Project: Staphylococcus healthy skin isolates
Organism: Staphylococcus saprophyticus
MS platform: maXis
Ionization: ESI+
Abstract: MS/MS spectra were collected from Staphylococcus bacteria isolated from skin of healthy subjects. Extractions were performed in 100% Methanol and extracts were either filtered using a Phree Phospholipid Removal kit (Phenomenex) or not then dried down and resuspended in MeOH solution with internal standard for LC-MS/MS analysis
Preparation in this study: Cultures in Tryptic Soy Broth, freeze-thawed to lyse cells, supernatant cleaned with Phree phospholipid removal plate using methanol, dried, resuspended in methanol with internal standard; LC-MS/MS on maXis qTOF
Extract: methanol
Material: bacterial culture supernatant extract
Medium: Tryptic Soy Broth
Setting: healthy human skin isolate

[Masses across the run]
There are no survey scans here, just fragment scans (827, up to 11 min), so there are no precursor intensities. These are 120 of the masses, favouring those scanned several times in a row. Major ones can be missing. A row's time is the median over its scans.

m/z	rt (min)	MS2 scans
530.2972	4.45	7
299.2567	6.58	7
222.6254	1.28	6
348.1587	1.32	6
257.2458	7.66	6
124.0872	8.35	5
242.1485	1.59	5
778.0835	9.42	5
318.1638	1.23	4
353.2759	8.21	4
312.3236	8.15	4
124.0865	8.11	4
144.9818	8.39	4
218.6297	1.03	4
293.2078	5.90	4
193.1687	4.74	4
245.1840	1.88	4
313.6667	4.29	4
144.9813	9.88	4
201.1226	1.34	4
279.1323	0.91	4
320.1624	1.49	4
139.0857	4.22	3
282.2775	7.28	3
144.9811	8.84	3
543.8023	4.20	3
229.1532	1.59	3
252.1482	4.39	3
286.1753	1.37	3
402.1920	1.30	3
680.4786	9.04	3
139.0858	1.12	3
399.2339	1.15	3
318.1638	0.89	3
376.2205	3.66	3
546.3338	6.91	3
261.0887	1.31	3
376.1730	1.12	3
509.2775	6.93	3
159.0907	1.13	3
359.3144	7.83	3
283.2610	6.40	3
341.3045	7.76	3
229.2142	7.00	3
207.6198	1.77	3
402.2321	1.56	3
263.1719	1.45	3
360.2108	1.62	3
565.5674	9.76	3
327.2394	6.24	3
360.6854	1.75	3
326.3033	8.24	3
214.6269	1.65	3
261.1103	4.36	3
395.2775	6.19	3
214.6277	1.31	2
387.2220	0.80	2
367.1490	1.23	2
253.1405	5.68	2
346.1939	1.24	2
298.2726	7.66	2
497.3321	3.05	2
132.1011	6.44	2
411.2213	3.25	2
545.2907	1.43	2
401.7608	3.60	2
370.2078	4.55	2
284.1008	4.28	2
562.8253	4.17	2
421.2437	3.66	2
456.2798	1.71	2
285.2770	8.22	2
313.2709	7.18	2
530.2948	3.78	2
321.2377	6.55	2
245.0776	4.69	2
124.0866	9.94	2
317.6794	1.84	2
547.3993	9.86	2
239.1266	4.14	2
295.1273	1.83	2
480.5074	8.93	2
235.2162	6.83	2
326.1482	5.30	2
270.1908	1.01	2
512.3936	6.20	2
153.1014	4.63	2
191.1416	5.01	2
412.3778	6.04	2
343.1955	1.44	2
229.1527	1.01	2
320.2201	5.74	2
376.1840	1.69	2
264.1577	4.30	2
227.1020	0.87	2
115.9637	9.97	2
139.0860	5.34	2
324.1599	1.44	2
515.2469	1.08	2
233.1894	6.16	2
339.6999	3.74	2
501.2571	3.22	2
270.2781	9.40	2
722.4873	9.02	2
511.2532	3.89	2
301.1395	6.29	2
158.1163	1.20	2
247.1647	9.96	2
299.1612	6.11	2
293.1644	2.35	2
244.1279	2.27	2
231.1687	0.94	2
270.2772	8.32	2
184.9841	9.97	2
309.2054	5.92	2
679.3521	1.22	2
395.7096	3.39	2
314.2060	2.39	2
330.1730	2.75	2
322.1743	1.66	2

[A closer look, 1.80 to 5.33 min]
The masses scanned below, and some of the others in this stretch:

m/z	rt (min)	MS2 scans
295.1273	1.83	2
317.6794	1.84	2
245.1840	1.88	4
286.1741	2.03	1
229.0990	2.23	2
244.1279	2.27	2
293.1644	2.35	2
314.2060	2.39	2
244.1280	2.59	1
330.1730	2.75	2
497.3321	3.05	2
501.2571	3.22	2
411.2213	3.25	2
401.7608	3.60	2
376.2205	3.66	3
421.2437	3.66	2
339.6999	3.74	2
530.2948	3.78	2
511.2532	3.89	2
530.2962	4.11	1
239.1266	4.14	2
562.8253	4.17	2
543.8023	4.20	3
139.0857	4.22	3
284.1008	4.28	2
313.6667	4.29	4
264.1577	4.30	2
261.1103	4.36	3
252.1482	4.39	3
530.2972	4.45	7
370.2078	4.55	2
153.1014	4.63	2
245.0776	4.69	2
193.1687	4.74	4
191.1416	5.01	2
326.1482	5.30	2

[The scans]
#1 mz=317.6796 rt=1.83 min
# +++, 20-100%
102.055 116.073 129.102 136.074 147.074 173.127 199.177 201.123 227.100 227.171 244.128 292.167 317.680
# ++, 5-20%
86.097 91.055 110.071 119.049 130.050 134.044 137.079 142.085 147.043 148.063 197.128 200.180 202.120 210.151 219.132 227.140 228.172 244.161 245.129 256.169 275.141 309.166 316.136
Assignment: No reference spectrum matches. No formula scored well. Small ions: 102.055 C4H8NO2+, 86.097 C5H12N+.

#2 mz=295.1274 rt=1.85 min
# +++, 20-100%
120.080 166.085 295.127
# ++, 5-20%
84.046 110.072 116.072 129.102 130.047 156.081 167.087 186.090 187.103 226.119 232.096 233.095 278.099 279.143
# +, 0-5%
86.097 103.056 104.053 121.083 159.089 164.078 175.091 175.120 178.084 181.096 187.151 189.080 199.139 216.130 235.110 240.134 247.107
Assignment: Tentatively Glutamylphenylalanine, NC(CCC(=O)NC(Cc1ccccc1)C(=O)O)C(=O)O (C14H18N2O5, [M+H]+). (p = 0.58).
Chance of each structure for C14H18N2O5 [M+H]+: Glutamylphenylalanine, NC(CCC(=O)NC(Cc1ccccc1)C(=O)O)C(=O)O (0.58) | 4-amino-4-[(1-carboxy-2-phenylethyl)carbamoyl]butanoic acid, NC(CCC(=O)O)C(=O)NC(Cc1ccccc1)C(=O)O (0.07) | none of these (0.35)
Fragment ions: 86.097 C5H12N+ | 116.072 C5H10NO2+ | 120.080 C8H10N+ | 129.102 C6H13N2O+ | 156.081 C11H10N+ | 166.085 C9H12NO2+ | 186.090 C12H12NO+ | 232.096 C13H14NO3+ loss of CH5NO2 | 278.099 C14H16NO5+ loss of NH3 | 295.127 C14H19N2O5+ precursor

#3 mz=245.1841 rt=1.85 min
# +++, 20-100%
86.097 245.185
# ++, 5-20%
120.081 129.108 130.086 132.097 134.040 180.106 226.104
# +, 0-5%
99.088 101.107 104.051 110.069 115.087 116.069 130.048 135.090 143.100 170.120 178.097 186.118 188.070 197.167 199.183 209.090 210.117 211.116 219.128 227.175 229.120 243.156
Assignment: Ion C12H25N2O3+, likely [M+H]+ of C12H24N2O3; structure open. (p = 0.84). Likely class: Carboxylic acids and derivatives.
Chance of each structure for C12H24N2O3 [M+H]+: Leucylleucine, CC(C)CC(N)C(=O)NC(CC(C)C)C(=O)O (0.07) | H-Leu-Ile-OH, CCC(C)C(NC(=O)C(N)CC(C)C)C(=O)O (0.03) | none of these (0.90)
Fragment ions: 86.097 C5H12N+ | 101.107 C5H13N2+ | 104.051 C7H6N+ | 115.087 C5H11N2O+ | 116.069 C5H10NO2+ | 120.081 C8H10N+ | 130.048 C5H8NO3+ | 130.086 C6H12NO2+ | 197.167 C11H21N2O+ loss of CH4O2 | 227.175 C12H23N2O2+ loss of H2O | 245.185 C12H25N2O3+ precursor

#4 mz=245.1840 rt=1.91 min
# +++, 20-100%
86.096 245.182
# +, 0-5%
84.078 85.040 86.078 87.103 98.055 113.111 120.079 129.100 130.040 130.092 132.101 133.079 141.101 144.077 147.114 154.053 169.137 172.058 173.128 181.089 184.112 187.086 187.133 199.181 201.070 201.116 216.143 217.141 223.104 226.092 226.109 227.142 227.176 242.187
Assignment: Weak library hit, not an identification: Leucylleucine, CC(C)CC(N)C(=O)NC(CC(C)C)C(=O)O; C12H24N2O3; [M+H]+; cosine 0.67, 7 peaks. Tentative formulas, best first: C12H25N2O3+, score 0.75. If right, neutral C12H24N2O3, [M+H]+. Under C12H25N2O3+: peaks explained: 227.176 C12H23N2O2+, 199.181 C11H23N2O+, 187.133 C10H19O3+, 173.128 C8H17N2O2+, 147.114 C6H15N2O2+, 141.101 C7H13N2O+, 132.101 C6H14NO2+, 120.079 C8H10N+, 86.096 C5H12N+, 85.040 C3H5N2O+.

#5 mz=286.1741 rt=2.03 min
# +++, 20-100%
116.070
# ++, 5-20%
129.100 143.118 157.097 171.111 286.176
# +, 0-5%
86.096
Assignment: Ion C13H24N3O4+, likely [M+H]+ of C13H23N3O4; structure open. (p = 0.92).
Chance of each structure for C13H23N3O4 [M+H]+: Ala-Val-Pro, CC(N)C(=O)NC(C(=O)N1CCCC1C(=O)O)C(C)C (0.05) | CC(C)CC(N)C(=O)NCC(=O)N1CCCC1C(=O)O (0.05) | Gly-Leu-Pro, CC(C)CC(NC(=O)CN)C(=O)N1CCCC1C(=O)O (0.04) | none of these (0.86)
Fragment ions: 116.070 C5H10NO2+ | 143.118 C7H15N2O+ | 157.097 C7H13N2O2+ | 171.111 C8H15N2O2+ | 286.176 C13H24N3O4+ precursor

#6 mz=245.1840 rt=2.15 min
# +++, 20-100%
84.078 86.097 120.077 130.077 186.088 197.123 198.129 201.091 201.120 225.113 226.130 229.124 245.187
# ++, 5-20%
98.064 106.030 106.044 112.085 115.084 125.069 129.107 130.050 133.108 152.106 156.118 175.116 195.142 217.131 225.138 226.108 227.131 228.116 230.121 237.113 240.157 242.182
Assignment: Composition C12H25N2O3+; not identified further. This scan alone may not settle the call.

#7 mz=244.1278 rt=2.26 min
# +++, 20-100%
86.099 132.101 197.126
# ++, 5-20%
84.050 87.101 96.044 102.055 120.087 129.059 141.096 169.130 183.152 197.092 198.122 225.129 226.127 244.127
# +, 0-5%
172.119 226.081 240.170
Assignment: Composition C10H18N3O4+; not identified further.

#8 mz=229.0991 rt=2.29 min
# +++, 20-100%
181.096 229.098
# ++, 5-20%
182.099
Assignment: Tentatively cyclo(methionylpropyl), CSCCC1NC(=O)C2CCCN2C1=O or a related isomer (C10H16N2O2S, [M+H]+). (p = 0.57).
Fragment ions: 181.096 C9H13N2O2+ loss of CH4S | 229.098 C10H17N2O2S+ precursor

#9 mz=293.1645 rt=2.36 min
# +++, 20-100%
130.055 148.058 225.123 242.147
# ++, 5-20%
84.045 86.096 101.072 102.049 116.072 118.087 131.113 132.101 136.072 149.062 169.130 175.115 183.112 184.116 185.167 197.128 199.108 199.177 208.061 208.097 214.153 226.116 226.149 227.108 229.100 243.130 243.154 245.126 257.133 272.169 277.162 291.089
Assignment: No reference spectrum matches. No formula scored well. Precursor loses C6H10O5 to 131.113. Small ions: 118.087 C5H12NO2+, 101.072 C4H9N2O+, 86.096 C5H12N+, 84.045 C4H6NO+.

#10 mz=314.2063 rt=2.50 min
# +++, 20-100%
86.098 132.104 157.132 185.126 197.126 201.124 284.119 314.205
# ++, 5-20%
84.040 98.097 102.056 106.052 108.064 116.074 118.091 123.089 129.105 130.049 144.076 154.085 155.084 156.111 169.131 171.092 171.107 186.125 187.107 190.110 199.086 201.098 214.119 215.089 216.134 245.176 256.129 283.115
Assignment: Composition C15H28N3O4+; not identified further. This scan alone may not settle the call. (p = 0.96).
Fragment ions: 86.098 C5H12N+ | 98.097 C6H12N+ | 102.056 C4H8NO2+ | 108.064 C3H10NO3+ | 130.049 C5H8NO3+ | 144.076 C5H10N3O2+ | 154.085 C8H12NO2+ | 155.084 C12H11+ | 157.132 C8H17N2O+ | 171.092 C11H11N2+ | 187.107 C8H15N2O3+ | 201.124 C9H17N2O3+ | 214.119 C9H16N3O3+ | 216.134 C9H18N3O3+ loss of C6H10O | 245.176 C13H25O4+ loss of C2H3N3 | 256.129 C11H18N3O4+ loss of C4H10 | 314.205 C15H28N3O4+ precursor

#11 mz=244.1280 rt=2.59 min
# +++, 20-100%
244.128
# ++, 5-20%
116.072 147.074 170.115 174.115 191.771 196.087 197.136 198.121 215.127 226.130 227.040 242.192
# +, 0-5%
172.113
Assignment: Tentative composition C10H18N3O4+. This scan alone may not settle the call.

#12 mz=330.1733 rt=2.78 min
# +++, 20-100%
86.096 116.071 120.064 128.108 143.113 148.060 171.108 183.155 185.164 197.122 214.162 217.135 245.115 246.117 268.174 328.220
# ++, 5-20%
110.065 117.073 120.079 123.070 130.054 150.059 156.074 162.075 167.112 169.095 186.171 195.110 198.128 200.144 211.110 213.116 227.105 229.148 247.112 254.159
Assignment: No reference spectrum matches. No formula scored well. Small ions: 120.064 C4H10NO3+, 116.071 C5H10NO2+, 86.096 C5H12N+.

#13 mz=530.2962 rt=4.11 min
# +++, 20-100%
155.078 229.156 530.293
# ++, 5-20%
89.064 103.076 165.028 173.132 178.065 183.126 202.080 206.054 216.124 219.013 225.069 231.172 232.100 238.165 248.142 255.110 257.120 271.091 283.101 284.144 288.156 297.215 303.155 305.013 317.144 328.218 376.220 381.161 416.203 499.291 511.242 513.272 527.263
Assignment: Ion C22H40N7O8+; neutral C22H39N7O8, RDBE 7; structure open.
Fragment ions: 103.076 C5H11O2+ | 165.028 C7H5N2O3+ | 173.132 C13H17+ | 178.065 C13H8N+ | 328.218 C11H30N5O6+ | 381.161 C18H25N2O7+ | 513.272 C22H37N6O8+ loss of NH3 | 530.293 C22H40N7O8+ precursor

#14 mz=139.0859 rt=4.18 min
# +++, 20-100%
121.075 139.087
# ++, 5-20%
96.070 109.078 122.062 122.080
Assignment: Ion C7H11N2O+, likely [M+H]+ of C7H10N2O; structure open. (p = 0.93).
Chance of each structure for C7H10N2O [M+H]+: (2-amino-6-methyl-4-pyridinyl)methanol, Cc1cc(CO)cc(N)n1 (in silico) (0.07) | (2-amino-3-methyl-4-pyridinyl)methanol, Cc1c(CO)ccnc1N (0.05) | [1-(1H-imidazol-2-yl)cyclopropyl]methanol, OCC1(c2ncc[nH]2)CC1 (0.04) | none of these (0.84)
Fragment ions: 109.078 C6H9N2+ loss of CH2O | 121.075 C7H9N2+ loss of H2O | 122.062 C7H8NO+ loss of NH3 | 139.087 C7H11N2O+ precursor

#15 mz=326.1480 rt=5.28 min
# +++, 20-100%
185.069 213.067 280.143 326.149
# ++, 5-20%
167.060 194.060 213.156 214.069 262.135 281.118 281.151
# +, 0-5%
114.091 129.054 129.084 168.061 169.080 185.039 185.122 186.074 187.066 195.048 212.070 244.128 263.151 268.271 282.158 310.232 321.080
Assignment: Ion C18H20N3O3+, likely [M+H]+ of C18H19N3O3; structure open. (p = 0.94).
Chance of each structure for C18H19N3O3 [M+H]+: CC(C)CC(NC(=O)c1cc2c(cn1)[nH]c1ccccc12)C(=O)O (0.51) | CCC(C)C(NC(=O)c1cc2c(cn1)[nH]c1ccccc12)C(=O)O (0.07) | none of these (0.42)
Fragment ions: 114.091 C6H12NO+ | 129.054 C6H9O3+ | 167.060 C11H7N2+ | 185.069 C11H9N2O+ | 194.060 C13H8NO+ | 212.070 C13H10NO2+ | 213.067 C12H9N2O2+ | 262.135 C17H16N3+ loss of CH2O2 + H2O | 280.143 C17H18N3O+ loss of CH2O2 | 326.149 C18H20N3O3+ precursor

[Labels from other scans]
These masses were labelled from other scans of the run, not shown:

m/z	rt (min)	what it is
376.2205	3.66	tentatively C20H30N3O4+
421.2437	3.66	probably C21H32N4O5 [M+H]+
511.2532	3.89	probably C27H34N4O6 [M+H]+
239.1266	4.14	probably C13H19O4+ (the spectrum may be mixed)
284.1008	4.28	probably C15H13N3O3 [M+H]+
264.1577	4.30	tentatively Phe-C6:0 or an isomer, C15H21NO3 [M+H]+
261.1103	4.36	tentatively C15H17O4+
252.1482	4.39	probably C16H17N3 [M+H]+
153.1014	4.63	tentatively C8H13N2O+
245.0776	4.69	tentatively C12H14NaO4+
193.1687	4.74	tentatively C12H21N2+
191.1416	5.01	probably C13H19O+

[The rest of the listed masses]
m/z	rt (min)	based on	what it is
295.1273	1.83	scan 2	tentatively Glutamylphenylalanine, C14H18N2O5 [M+H]+
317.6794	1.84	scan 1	unknown
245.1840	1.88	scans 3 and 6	probably C12H24N2O3 [M+H]+
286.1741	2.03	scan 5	probably C13H23N3O4 [M+H]+
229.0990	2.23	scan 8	tentatively cyclo(methionylpropyl) or an isomer, C10H16N2O2S [M+H]+
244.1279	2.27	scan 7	probably C10H18N3O4+
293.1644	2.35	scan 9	unknown
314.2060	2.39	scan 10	probably C15H28N3O4+
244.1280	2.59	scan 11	tentatively C10H18N3O4+
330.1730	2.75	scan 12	unknown
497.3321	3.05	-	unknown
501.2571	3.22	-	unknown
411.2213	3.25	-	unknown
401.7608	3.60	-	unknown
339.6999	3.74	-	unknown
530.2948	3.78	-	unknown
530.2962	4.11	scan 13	C22H40N7O8+
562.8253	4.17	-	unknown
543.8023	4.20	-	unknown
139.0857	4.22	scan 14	probably C7H10N2O [M+H]+
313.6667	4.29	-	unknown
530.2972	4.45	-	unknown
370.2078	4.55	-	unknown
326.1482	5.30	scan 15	probably C18H19N3O3 [M+H]+